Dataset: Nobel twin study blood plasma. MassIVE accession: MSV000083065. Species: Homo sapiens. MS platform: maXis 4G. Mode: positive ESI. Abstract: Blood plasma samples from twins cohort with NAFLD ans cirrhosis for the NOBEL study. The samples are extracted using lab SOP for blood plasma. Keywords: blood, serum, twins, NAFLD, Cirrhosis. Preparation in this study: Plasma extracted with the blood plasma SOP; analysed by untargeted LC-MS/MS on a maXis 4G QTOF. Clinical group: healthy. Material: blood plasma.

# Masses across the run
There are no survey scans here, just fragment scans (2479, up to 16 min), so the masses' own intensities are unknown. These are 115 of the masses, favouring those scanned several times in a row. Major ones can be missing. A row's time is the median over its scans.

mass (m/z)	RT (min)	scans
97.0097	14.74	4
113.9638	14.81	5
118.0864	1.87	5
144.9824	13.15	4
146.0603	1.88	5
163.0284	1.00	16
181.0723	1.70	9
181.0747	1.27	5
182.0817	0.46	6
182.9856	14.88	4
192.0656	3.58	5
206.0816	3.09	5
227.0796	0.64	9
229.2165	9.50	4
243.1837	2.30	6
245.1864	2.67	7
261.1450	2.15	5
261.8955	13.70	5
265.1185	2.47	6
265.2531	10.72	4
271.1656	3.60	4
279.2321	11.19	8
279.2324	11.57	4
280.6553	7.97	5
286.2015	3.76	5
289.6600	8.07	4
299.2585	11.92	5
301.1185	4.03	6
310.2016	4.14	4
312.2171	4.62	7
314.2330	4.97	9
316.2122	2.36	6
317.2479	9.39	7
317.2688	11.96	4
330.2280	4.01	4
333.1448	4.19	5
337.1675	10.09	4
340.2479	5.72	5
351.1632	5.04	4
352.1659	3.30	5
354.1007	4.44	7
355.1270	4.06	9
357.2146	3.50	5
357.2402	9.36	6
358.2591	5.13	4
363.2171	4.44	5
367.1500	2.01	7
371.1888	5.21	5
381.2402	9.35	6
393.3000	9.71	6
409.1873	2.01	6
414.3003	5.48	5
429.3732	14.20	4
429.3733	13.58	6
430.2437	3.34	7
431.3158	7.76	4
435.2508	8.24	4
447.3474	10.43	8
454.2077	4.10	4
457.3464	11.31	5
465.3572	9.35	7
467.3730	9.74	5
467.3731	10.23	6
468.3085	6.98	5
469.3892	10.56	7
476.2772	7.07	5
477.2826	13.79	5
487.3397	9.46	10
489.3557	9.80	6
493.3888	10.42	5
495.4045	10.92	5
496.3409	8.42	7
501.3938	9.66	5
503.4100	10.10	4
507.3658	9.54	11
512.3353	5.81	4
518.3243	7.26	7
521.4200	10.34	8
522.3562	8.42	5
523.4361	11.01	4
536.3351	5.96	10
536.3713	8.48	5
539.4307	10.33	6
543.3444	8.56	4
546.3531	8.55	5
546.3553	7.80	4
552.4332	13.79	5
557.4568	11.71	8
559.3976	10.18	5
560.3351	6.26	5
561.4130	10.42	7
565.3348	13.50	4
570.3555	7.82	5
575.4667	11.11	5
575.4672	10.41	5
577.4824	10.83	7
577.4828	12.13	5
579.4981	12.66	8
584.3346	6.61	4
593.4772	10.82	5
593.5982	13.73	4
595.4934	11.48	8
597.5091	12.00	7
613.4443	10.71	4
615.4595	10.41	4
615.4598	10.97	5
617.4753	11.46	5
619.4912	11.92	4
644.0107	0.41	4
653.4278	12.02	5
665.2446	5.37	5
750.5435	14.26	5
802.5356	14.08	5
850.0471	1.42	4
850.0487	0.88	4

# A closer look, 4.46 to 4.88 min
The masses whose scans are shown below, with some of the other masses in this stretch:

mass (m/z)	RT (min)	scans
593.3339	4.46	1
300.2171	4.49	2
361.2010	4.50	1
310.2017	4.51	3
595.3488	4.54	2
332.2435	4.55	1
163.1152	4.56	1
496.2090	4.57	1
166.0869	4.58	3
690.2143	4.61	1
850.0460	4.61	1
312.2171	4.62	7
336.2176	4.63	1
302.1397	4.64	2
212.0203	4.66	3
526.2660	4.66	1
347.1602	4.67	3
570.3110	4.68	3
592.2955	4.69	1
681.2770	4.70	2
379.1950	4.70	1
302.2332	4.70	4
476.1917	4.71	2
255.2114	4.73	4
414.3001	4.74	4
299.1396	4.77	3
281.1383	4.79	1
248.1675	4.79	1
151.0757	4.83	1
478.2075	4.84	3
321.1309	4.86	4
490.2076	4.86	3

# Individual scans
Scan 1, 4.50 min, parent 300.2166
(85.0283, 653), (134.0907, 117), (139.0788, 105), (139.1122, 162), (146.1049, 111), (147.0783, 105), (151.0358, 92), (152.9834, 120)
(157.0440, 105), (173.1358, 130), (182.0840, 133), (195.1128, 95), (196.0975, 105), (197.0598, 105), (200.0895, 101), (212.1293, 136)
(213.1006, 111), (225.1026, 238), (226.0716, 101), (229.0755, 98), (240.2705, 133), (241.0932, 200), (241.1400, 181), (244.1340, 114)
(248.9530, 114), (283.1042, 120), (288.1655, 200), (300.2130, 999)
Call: Fragments with one fitting formula: 139.1122 C9H15O+, 85.0283 C4H5O2+.

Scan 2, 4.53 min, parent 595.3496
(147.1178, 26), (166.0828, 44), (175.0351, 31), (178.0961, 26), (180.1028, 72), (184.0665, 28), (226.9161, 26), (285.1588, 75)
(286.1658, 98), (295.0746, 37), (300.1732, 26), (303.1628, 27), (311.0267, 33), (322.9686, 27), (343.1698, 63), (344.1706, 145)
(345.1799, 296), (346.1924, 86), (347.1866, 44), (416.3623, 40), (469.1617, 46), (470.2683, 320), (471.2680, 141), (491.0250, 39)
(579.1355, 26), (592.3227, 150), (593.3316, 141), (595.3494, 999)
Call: Ion formula probably C33H47N4O6+.
Peak assignments:
595.3494 C33H47N4O6+ precursor
470.2683 C31H36NO3+
346.1924 C22H24N3O+
345.1799 C19H25N2O4+
344.1706 C14H24N4O6+•
343.1698 C24H23O2+
286.1658 C14H24NO5+
285.1588 C17H21N2O2+
180.1028 C10H14NO2+
175.0351 C5H7N2O5+
166.0828 C4H12N3O4+
147.1178 C11H15+

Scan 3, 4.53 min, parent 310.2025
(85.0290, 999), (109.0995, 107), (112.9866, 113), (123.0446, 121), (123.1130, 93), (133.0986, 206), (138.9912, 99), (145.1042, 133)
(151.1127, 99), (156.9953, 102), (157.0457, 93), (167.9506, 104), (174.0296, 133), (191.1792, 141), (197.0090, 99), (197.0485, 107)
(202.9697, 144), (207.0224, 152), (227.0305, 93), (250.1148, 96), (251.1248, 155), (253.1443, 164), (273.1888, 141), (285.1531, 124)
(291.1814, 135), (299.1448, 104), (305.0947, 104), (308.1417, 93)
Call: Fragments with one fitting formula: 123.0446 C7H7O2+, 85.0290 C4H5O2+. Formula candidates: C17H28NO4+ 0.11.

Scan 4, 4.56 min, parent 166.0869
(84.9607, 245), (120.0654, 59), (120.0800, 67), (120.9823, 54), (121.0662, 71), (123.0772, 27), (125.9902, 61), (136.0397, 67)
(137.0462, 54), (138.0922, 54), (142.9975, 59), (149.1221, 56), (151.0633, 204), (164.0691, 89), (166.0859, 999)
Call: C9H12NO2+; most likely C9H11NO2 as [M+H]+. No structure assigned.

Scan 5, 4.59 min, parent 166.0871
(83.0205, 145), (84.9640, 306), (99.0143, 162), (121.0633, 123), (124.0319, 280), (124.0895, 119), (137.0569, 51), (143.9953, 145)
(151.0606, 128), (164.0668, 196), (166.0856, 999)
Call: The ion is C9H12NO2+. A better scan would help confirm this.

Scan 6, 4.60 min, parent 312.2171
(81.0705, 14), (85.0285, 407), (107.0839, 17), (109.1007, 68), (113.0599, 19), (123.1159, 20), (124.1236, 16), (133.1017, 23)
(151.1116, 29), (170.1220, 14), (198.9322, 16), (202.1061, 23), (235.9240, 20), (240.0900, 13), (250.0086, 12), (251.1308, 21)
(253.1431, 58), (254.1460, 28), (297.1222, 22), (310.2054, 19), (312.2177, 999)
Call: The ion is C17H30NO4+. A better scan would help confirm this.
Peak assignments:
312.2177 C17H30NO4+ precursor
253.1431 C14H21O4+ (loss of C3H9N)
151.1116 C10H15O+
133.1017 C10H13+
113.0599 C6H9O2+
109.1007 C8H13+
85.0285 C4H5O2+

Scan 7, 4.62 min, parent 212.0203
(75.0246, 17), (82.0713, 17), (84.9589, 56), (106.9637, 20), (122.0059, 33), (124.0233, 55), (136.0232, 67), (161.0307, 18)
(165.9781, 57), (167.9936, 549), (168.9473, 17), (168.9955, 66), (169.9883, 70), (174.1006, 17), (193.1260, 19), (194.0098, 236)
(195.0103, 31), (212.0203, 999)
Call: Tentatively 2-(1,3-benzothiazol-2-ylsulfanyl)ethanol, OCCSc1nc2ccccc2s1 (C9H9NOS2, [M+H]+). A better scan would help confirm this.
Peak assignments:
212.0203 C9H10NOS2+ precursor
194.0098 C9H8NS2+ (loss of H2O)
167.9936 C7H6NS2+ (loss of C2H4O)
165.9781 C7H4NS2+ (loss of C2H6O)
122.0059 C6H4NS+ (loss of C3H6OS)
Ranked candidates for C9H9NOS2 [M+H]+:
2-(1,3-benzothiazol-2-ylsulfanyl)ethanol, OCCSc1nc2ccccc2s1 0.68
1-(1,3-benzothiazol-2-ylsulfanyl)ethanol, CC(O)Sc1nc2ccccc2s1 0.03
2-(2,1-benzothiazol-3-ylsulfanyl)ethanol, OCCSc1snc2ccccc12 0.03
other 0.26

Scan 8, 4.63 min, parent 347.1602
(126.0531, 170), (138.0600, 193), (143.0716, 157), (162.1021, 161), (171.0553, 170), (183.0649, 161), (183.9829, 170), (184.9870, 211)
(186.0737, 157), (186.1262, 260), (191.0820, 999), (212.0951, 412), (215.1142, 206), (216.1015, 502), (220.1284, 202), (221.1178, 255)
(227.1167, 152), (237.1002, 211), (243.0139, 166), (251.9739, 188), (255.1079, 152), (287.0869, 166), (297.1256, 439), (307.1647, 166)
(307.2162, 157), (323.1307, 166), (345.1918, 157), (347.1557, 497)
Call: Ion formula probably C18H23N2O5+.

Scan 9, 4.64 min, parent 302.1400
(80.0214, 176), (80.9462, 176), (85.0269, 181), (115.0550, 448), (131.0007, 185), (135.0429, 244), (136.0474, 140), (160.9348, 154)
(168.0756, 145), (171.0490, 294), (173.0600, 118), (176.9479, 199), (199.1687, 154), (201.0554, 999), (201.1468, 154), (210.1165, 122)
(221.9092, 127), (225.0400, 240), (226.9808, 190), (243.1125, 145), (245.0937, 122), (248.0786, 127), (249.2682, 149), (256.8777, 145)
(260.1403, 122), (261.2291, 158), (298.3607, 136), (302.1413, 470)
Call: Ion formula probably C17H20NO4+. Much of the strong signal is not assigned to this ion.

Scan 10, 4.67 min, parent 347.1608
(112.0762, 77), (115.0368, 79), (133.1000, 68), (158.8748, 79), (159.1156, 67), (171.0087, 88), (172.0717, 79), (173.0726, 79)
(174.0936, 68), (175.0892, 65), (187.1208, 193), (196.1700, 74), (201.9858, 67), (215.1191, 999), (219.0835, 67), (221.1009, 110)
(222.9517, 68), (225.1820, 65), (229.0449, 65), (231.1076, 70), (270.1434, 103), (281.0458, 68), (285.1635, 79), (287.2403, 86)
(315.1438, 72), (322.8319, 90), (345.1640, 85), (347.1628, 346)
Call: C18H23N2O5+; most likely C18H22N2O5 as [M+H]+. No structure assigned. A better scan would help confirm this.
Peak assignments:
347.1628 C18H23N2O5+ precursor
215.1191 C13H15N2O+
112.0762 C6H10NO+
Ranked candidates for C18H22N2O5 [M+H]+:
CCOC(=O)n1cc(CCNC(C)=O)c2cc(OC)c(C(C)=O)cc21 0.28
other 0.72

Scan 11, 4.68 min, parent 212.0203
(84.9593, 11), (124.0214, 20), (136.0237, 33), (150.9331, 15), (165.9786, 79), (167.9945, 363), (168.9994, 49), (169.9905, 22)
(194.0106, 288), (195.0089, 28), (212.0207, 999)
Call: [M+H]+ of C9H9NOS2, probably 2-(1,3-benzothiazol-2-ylsulfanyl)ethanol, OCCSc1nc2ccccc2s1. A better scan would help confirm this.
Peak assignments:
212.0207 C9H10NOS2+ precursor
167.9945 C7H6NS2+ (loss of C2H4O)
165.9786 C7H4NS2+ (loss of C2H6O)
124.0214 C6H6NS+ (loss of C3H4OS)
Ranked candidates for C9H9NOS2 [M+H]+:
2-(1,3-benzothiazol-2-ylsulfanyl)ethanol, OCCSc1nc2ccccc2s1 0.74
other 0.26

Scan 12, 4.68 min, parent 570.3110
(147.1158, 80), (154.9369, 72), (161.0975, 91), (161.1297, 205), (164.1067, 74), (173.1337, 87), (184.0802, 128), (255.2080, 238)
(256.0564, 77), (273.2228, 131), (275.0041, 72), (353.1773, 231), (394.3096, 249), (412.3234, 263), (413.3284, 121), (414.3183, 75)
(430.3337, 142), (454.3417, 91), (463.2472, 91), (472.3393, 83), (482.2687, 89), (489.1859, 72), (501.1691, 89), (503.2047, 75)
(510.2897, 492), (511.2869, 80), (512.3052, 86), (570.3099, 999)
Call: Ion formula probably C29H48NO8S+. A better scan would help confirm this.

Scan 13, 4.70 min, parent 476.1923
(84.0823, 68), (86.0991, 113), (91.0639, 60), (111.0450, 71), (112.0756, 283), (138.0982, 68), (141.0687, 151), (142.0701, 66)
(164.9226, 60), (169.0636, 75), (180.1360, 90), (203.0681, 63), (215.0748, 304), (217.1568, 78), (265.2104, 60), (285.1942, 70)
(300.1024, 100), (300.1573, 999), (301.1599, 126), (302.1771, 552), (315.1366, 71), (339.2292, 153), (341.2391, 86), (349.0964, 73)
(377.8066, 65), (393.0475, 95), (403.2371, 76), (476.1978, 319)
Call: Ion formula probably C24H30NO9+. A better scan would help confirm this.

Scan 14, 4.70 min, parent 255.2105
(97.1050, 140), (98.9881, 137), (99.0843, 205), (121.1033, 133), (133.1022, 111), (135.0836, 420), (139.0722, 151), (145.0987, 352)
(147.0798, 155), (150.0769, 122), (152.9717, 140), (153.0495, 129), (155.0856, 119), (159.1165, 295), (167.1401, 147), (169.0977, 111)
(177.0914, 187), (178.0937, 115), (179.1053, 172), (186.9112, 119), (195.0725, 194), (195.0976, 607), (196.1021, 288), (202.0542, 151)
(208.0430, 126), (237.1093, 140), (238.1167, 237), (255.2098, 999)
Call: Ion formula probably C19H27+. A better scan would help confirm this. Much of the strong signal is not assigned to this ion.

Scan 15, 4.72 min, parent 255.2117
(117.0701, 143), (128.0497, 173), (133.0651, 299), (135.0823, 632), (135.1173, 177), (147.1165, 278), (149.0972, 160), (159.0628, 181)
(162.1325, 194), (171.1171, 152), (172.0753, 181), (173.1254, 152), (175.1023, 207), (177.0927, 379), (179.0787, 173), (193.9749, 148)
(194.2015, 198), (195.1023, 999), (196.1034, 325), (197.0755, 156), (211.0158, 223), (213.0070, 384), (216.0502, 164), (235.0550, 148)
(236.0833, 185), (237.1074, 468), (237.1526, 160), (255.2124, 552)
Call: Ion formula probably C19H27+. A better scan would help confirm this. Much of the strong signal is not assigned to this ion.

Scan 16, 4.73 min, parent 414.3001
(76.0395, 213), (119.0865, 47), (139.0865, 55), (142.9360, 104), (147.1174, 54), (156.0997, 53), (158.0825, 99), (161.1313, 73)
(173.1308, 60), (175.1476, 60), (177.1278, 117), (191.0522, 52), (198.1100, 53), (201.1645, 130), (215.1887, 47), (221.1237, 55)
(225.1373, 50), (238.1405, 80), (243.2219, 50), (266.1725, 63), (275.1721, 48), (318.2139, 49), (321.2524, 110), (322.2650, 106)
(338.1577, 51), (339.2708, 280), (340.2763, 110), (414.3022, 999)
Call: The ion is C26H40NO3+.

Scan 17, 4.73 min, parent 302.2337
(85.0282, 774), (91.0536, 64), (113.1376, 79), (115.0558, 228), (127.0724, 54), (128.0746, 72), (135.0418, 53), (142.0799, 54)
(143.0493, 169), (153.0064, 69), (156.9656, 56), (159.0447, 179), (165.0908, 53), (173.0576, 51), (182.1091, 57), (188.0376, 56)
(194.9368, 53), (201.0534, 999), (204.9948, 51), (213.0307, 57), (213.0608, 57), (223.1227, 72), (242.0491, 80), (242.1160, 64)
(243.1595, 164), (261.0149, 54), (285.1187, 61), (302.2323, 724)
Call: The ion is C16H32NO4+. A better scan would help confirm this.

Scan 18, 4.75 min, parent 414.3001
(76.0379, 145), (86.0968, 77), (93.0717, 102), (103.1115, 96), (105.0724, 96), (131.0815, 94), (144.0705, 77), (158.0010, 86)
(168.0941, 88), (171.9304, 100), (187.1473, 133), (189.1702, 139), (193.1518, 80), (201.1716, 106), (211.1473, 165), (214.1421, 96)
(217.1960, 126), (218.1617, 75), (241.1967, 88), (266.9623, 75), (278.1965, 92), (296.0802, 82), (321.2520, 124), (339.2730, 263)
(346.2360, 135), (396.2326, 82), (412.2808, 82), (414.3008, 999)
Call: Ion formula probably C26H40NO3+.

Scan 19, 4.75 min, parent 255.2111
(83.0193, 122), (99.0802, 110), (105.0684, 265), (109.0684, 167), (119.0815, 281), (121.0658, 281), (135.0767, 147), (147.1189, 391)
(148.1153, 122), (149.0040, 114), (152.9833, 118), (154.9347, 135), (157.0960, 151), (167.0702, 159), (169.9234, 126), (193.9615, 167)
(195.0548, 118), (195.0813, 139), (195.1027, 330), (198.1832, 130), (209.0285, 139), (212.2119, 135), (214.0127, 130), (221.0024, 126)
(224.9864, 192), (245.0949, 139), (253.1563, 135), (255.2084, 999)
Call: No annotation.

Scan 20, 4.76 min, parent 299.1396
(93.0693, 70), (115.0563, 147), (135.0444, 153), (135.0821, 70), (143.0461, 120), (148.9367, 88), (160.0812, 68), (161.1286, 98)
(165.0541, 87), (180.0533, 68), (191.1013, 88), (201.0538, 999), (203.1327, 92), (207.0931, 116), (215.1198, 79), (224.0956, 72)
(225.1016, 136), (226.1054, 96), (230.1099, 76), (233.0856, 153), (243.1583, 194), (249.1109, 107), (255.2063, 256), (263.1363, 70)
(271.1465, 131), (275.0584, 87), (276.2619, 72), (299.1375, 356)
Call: Ion formula probably C17H19N2O3+.
Peak assignments:
299.1375 C17H19N2O3+ precursor
225.1016 C14H13N2O+ (loss of C3H6O2)
201.0538 C12H9O3+ (loss of C5H10N2)
165.0541 C9H9O3+
143.0461 C5H7N2O3+
135.0444 C8H7O2+
93.0693 C7H9+

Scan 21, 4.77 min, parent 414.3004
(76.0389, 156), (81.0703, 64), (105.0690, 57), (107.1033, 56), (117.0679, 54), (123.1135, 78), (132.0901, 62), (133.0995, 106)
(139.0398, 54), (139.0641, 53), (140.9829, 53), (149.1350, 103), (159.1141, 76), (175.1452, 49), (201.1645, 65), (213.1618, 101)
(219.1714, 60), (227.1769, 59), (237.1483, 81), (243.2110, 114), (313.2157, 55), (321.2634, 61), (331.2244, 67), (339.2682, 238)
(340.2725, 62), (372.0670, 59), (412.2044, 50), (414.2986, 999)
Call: The ion is C26H40NO3+.

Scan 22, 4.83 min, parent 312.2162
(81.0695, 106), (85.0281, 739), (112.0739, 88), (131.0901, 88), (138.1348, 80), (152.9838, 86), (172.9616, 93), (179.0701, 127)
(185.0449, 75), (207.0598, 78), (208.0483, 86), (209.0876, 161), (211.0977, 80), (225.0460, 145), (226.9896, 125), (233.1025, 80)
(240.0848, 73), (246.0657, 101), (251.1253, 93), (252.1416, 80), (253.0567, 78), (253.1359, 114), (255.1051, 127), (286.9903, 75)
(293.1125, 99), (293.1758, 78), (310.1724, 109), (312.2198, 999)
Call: Fragments with one fitting formula: 85.0281 C4H5O2+, 81.0695 C6H9+.

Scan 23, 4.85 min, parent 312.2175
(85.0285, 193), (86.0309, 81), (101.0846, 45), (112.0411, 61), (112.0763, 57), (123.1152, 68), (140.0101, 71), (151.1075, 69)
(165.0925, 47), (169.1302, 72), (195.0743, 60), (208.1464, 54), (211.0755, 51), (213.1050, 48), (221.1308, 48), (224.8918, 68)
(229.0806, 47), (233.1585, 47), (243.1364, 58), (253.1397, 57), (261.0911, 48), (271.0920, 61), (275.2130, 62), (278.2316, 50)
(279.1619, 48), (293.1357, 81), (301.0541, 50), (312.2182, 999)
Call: Ion formula probably C17H30NO4+.

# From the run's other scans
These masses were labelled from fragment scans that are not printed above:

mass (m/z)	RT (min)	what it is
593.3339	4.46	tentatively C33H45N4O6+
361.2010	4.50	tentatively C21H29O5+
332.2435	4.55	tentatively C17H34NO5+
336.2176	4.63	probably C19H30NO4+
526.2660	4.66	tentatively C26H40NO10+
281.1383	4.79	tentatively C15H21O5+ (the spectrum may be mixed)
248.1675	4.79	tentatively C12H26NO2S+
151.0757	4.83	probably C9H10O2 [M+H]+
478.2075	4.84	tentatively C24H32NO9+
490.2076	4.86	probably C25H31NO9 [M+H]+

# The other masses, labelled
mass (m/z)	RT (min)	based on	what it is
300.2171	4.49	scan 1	unassigned
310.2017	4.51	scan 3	unassigned
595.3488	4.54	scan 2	tentatively C33H47N4O6+
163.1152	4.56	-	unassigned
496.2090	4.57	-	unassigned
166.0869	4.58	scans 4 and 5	probably C9H11NO2 [M+H]+
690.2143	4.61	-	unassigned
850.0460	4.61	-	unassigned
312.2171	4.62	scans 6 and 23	probably C17H30NO4+
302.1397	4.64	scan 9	tentatively C17H20NO4+ (the spectrum may be mixed)
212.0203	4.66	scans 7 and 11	likely 2-(1,3-benzothiazol-2-ylsulfanyl)ethanol, C9H9NOS2 [M+H]+, usually a lab contaminant
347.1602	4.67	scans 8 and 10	probably C18H22N2O5 [M+H]+
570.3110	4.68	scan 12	tentatively C29H48NO8S+
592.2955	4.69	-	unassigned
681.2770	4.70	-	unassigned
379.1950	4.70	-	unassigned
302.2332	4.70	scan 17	probably C16H32NO4+
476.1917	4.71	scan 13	tentatively C24H30NO9+
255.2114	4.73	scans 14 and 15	tentatively C19H27+ (the spectrum may be mixed)
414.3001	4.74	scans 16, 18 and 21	probably C26H40NO3+
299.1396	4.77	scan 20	tentatively C17H19N2O3+
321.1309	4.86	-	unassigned